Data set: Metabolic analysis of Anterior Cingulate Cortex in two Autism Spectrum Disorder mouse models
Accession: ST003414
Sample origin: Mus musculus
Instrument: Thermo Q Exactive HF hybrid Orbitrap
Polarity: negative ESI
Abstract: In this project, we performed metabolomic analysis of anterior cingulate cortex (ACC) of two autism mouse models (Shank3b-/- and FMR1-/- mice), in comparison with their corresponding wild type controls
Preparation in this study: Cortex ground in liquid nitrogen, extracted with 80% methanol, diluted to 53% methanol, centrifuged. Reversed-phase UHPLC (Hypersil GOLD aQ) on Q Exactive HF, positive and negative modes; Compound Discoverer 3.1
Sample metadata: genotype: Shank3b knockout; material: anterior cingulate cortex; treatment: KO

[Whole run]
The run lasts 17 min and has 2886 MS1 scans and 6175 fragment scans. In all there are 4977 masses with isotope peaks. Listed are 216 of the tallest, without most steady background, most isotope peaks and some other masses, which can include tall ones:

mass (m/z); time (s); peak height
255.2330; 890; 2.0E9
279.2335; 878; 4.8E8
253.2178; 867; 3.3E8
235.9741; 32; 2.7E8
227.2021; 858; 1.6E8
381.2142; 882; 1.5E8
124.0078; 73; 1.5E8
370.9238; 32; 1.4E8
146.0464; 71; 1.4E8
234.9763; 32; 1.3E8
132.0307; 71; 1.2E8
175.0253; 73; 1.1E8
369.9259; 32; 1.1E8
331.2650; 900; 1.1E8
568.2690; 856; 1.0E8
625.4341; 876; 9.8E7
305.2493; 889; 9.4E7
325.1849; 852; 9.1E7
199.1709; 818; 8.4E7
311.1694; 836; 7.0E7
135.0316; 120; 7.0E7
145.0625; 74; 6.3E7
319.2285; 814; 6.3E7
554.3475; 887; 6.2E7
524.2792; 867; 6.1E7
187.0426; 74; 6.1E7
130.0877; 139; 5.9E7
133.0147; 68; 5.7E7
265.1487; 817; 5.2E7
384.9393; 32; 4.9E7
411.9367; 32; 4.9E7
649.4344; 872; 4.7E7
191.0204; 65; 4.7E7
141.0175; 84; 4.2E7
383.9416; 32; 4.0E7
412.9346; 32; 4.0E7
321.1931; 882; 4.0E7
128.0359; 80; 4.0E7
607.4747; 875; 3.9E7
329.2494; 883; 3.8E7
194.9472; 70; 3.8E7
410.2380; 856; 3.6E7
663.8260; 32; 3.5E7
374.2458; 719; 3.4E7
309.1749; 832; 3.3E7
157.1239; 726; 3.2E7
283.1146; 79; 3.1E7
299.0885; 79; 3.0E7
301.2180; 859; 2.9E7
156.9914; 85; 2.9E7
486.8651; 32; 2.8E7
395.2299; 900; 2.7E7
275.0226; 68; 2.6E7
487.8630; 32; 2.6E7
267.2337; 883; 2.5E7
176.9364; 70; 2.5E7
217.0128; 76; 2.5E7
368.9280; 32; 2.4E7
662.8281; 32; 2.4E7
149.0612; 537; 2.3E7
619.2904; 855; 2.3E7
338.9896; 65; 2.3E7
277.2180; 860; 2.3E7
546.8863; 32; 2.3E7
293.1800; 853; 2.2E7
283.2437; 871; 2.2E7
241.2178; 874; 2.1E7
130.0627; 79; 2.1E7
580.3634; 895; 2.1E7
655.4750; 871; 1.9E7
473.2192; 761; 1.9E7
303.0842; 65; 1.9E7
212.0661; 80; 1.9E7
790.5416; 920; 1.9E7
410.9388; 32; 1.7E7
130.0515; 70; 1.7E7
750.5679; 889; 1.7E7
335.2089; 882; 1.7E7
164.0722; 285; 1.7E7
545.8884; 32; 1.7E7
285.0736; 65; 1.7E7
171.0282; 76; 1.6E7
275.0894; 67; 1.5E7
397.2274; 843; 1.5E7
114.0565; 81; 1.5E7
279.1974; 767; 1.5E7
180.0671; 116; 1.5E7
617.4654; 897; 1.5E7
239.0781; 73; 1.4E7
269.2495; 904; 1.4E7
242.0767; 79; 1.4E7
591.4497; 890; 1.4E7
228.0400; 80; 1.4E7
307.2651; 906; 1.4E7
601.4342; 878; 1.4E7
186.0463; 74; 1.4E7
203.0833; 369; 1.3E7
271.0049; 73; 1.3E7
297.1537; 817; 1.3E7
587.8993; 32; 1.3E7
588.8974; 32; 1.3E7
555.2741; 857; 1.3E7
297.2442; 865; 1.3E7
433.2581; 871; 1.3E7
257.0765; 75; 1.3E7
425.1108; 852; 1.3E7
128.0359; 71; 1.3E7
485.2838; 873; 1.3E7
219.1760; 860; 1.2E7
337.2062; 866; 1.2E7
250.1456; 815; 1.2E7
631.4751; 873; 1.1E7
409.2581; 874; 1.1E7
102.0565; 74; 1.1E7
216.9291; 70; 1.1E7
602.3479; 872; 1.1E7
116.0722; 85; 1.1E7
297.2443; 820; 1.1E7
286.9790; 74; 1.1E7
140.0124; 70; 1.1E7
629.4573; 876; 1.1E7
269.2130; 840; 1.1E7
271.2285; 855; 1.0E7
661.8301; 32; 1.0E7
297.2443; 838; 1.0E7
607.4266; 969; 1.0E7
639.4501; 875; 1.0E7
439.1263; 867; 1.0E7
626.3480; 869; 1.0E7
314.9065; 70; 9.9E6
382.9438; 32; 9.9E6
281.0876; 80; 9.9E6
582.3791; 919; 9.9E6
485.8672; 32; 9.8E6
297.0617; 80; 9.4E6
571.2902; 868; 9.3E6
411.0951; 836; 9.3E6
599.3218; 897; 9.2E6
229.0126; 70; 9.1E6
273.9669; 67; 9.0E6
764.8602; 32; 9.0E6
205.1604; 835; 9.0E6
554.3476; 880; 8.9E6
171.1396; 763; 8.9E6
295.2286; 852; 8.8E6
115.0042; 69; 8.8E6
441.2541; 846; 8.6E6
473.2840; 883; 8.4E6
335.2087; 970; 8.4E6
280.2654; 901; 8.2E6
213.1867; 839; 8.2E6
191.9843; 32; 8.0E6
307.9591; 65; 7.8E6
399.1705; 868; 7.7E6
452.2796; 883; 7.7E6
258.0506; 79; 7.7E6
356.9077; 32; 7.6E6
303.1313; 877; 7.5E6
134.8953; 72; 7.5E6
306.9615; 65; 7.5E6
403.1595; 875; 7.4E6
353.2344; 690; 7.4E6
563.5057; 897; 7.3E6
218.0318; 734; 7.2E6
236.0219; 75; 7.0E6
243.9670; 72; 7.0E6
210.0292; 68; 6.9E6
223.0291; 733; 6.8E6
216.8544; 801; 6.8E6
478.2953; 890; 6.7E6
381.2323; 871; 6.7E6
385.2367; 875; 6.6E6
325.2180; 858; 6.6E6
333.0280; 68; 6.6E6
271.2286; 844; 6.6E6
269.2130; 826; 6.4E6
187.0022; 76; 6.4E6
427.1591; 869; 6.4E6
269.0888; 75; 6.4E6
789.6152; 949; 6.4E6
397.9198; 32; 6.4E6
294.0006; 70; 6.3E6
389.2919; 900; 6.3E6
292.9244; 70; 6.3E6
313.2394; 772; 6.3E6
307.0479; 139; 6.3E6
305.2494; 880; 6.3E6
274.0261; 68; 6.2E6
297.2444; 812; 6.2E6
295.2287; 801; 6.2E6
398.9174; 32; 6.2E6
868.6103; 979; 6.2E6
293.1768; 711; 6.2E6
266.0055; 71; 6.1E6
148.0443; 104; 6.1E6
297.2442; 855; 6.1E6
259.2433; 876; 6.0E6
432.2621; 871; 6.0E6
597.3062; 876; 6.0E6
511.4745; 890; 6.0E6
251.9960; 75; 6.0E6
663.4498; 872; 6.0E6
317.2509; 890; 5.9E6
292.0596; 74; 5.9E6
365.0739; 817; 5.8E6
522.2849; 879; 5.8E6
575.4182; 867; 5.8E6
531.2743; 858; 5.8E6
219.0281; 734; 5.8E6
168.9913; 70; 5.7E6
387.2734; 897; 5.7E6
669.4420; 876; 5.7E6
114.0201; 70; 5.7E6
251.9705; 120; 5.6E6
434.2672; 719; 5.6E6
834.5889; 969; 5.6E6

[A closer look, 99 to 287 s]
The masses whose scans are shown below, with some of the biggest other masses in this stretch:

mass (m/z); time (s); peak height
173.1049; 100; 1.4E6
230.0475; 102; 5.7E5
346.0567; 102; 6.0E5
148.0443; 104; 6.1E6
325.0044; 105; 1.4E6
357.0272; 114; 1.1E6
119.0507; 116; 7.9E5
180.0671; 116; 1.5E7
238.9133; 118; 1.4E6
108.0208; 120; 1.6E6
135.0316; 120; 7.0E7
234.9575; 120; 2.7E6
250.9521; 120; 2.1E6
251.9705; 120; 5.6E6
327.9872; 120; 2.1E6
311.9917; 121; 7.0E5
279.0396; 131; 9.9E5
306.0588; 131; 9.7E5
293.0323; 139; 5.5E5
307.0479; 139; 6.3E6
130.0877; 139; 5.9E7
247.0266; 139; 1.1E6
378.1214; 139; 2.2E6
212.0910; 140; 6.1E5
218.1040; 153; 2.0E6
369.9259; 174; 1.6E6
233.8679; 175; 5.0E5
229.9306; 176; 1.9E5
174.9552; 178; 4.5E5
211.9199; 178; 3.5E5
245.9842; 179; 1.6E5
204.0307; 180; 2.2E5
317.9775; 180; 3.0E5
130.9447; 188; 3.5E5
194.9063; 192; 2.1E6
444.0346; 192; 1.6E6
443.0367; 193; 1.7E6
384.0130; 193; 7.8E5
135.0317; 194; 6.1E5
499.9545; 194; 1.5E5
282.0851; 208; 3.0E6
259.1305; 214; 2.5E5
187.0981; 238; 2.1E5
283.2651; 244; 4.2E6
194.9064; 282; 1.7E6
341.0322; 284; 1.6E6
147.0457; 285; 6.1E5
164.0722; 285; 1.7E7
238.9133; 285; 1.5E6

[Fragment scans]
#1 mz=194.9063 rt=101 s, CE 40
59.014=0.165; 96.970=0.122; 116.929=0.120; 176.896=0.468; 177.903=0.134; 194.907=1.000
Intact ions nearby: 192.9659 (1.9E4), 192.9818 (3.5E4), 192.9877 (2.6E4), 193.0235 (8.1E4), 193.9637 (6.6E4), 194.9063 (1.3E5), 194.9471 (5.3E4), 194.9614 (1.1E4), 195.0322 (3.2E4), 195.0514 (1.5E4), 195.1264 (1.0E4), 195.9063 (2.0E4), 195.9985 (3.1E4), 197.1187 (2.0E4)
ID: Likely inorganic or metal-containing ion. Estimated probability 0.80.

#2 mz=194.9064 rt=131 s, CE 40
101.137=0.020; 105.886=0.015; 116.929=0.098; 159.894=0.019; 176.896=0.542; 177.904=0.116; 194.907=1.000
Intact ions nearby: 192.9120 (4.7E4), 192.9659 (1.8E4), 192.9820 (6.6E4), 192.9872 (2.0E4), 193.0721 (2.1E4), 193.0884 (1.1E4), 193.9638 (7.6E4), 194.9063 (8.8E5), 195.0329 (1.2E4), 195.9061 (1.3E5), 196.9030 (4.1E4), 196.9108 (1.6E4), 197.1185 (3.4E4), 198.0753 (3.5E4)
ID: Likely inorganic or metal-containing ion. Estimated probability 0.80.

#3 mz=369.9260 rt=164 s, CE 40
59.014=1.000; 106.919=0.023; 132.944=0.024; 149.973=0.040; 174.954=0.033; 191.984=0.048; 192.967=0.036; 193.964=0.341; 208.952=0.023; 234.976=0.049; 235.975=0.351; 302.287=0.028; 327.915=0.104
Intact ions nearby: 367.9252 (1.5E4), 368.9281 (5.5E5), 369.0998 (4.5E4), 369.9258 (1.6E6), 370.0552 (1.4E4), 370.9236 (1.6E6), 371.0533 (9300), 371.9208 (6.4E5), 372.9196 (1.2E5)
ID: Likely inorganic or metal-containing ion. Estimated probability 0.80.

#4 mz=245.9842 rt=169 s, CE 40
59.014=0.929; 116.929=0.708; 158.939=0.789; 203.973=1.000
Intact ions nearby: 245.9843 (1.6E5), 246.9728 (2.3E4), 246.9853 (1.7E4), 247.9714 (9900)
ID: Likely inorganic or metal-containing ion. Estimated probability 0.80.

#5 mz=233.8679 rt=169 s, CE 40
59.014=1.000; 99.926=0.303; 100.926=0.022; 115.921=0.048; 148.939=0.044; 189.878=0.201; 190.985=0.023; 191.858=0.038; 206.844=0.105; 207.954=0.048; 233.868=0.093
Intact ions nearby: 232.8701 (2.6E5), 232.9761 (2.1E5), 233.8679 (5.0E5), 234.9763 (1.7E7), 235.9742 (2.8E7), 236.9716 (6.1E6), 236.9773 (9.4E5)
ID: Likely inorganic or metal-containing ion. Estimated probability 0.80.

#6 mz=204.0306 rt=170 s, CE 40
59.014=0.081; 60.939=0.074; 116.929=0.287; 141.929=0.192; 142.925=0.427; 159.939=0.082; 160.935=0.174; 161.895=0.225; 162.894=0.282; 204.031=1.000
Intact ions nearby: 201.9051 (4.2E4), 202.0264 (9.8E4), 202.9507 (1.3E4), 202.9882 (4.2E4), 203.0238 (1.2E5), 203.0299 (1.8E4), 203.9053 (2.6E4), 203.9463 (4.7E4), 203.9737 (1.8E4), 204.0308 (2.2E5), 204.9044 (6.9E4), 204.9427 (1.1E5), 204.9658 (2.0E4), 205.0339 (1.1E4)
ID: Likely inorganic or metal-containing ion. Estimated probability 0.80.

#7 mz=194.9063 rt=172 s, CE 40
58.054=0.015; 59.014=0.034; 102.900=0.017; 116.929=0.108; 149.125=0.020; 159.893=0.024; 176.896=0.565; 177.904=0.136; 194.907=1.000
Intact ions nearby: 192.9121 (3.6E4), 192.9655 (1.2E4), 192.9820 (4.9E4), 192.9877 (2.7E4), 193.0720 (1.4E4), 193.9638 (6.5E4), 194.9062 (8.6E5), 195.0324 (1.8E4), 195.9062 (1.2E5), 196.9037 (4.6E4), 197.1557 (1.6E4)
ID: Likely inorganic or metal-containing ion. Estimated probability 0.80.

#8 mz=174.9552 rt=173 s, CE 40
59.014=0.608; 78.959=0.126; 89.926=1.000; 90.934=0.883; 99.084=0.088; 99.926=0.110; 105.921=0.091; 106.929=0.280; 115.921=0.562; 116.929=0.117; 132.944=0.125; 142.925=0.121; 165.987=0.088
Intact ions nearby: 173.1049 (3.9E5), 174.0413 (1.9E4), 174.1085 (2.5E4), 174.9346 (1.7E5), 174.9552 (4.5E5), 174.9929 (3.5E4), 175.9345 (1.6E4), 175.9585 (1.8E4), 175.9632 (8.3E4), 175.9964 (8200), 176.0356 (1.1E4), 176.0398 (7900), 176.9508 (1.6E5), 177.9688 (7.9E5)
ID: Likely inorganic or metal-containing ion. Estimated probability 0.80.

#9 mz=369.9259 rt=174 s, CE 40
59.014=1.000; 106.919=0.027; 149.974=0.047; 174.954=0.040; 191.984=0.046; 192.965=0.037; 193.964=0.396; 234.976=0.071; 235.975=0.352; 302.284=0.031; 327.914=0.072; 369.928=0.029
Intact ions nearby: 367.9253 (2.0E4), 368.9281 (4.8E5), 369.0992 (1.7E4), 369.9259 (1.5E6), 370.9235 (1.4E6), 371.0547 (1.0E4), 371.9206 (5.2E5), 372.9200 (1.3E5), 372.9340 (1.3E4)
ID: Likely inorganic or metal-containing ion. Estimated probability 0.80.

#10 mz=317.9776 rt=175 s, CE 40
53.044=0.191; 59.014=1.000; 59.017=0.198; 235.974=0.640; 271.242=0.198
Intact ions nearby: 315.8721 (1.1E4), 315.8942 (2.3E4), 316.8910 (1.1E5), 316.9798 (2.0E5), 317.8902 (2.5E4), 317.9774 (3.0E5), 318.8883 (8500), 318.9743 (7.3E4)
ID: Reads as salt cluster ion (C6H11NO8PNaK-). This scan alone may not settle the call. Estimated probability 0.93.

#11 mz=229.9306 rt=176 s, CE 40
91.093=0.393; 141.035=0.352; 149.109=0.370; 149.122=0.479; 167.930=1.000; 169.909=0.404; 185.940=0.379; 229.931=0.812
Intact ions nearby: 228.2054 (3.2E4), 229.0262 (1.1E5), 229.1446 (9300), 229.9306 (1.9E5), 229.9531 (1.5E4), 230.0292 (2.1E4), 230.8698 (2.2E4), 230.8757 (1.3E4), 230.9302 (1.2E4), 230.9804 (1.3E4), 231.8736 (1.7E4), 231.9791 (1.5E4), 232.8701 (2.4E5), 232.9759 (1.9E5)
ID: Likely inorganic or metal-containing ion. Estimated probability 0.80.

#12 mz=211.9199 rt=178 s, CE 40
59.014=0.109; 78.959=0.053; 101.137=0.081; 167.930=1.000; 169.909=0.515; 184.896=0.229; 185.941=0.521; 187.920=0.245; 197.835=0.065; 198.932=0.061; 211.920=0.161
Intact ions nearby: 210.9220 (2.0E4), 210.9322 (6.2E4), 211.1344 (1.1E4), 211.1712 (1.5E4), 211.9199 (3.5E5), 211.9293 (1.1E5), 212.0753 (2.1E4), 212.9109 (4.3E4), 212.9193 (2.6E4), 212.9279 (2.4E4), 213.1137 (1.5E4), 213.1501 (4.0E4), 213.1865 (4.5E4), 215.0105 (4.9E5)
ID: Likely inorganic or metal-containing ion. Estimated probability 0.80.

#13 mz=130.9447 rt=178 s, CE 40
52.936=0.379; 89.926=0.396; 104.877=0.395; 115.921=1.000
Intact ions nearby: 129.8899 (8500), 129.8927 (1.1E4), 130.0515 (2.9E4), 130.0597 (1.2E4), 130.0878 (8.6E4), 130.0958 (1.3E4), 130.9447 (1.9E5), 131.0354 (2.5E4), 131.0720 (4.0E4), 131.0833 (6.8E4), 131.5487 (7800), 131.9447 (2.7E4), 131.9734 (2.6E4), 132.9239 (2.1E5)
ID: Likely inorganic or metal-containing ion. Estimated probability 0.65.

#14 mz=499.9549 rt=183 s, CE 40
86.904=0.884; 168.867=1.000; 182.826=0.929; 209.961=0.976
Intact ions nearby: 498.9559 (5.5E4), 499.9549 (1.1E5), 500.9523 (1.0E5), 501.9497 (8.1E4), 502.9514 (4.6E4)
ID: Likely inorganic or metal-containing ion. Estimated probability 0.65.

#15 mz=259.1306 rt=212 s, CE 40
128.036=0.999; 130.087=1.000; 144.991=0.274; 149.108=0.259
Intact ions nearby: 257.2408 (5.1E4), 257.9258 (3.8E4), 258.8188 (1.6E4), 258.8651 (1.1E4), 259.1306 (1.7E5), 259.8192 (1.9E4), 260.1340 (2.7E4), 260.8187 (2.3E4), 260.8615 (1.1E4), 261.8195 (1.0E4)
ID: Composition C11H19N2O5-; not identified further. Estimated probability 0.93.
Peaks:
  128.036: C5H6NO3-
  130.087: C6H12NO2-
  149.108: C9H13N2-

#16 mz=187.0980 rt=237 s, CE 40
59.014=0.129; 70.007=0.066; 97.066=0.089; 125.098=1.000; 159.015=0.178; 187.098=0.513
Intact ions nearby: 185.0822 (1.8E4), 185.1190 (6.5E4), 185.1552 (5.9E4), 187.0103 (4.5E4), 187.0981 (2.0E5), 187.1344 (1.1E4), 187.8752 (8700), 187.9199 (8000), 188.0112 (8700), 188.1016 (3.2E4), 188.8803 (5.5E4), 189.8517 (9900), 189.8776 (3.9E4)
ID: Composition C9H15O4-; not identified further. Estimated probability 1.00.
Peaks:
  59.014: C2H3O2-
  97.066: C6H9O- loss of C3H6O3
  125.098: C8H13O- loss of CH2O3
  187.098: C9H15O4- precursor

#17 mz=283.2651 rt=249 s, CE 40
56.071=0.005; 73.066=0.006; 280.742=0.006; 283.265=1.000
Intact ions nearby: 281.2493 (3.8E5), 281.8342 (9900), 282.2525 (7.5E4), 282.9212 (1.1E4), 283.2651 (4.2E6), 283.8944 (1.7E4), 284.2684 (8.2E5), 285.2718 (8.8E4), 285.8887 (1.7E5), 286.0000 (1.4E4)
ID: Composition C18H35O2-; not identified further.

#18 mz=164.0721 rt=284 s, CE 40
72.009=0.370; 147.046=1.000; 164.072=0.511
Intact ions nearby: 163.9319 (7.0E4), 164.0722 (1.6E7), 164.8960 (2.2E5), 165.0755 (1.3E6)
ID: Composition C9H10NO2-; not identified further. Estimated probability 1.00.
Peaks:
  72.009: C2H2NO2- loss of C7H8
  147.046: C9H7O2- loss of NH3
  164.072: C9H10NO2- precursor

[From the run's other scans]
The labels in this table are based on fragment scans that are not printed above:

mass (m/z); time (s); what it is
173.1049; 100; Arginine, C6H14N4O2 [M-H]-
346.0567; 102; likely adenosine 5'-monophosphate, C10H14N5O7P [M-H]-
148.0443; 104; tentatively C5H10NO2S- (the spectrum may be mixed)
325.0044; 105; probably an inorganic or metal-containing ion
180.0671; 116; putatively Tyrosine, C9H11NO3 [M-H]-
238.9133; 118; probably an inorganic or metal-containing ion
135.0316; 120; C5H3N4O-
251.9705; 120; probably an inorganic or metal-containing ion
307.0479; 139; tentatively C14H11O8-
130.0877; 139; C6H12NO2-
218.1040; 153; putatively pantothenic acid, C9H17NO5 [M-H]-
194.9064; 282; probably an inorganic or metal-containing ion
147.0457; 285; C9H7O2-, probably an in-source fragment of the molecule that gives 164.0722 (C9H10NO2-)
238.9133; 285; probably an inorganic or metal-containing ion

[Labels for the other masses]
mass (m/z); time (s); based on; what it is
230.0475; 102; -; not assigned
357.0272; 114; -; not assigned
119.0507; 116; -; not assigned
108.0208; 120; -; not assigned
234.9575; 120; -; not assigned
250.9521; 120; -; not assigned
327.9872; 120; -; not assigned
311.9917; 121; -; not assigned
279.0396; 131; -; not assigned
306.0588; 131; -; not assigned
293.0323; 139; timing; probably [M+HCOO]- of the molecule that gives 307.0479 (tentatively C12H8O6)
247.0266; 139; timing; probably [M-H]- of the molecule that gives 307.0479 (tentatively C12H8O6)
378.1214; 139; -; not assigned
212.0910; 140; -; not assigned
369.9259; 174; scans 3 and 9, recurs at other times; probably an inorganic or metal-containing ion (perhaps background, or a peak's tail)
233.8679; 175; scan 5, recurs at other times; probably an inorganic or metal-containing ion (perhaps background, or a peak's tail)
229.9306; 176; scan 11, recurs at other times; probably an inorganic or metal-containing ion (perhaps background, or a peak's tail)
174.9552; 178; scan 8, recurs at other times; probably an inorganic or metal-containing ion (perhaps background, or a peak's tail)
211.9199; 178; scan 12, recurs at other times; probably an inorganic or metal-containing ion (perhaps background, or a peak's tail)
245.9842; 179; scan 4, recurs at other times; probably an inorganic or metal-containing ion (perhaps background, or a peak's tail)
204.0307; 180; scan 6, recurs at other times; probably an inorganic or metal-containing ion (perhaps background, or a peak's tail)
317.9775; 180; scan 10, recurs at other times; probably a salt cluster ion (perhaps background, or a peak's tail)
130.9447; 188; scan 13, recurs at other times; probably an inorganic or metal-containing ion (perhaps background, or a peak's tail)
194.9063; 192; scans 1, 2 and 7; probably an inorganic or metal-containing ion
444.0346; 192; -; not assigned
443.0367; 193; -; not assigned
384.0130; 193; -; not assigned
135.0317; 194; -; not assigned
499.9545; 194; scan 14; probably an inorganic or metal-containing ion
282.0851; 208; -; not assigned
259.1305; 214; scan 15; C11H19N2O5-
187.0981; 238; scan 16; C9H15O4-
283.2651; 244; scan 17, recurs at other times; probably C18H35O2- (perhaps background, or a peak's tail)
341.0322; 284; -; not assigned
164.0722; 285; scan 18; C9H10NO2-

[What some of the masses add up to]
- At 139 s, 3 masses probably come from one molecule, C12H8O6: 307.0479 [M+CH3COO]-, 247.0266 [M-H]- and 293.0323 [M+HCOO]-.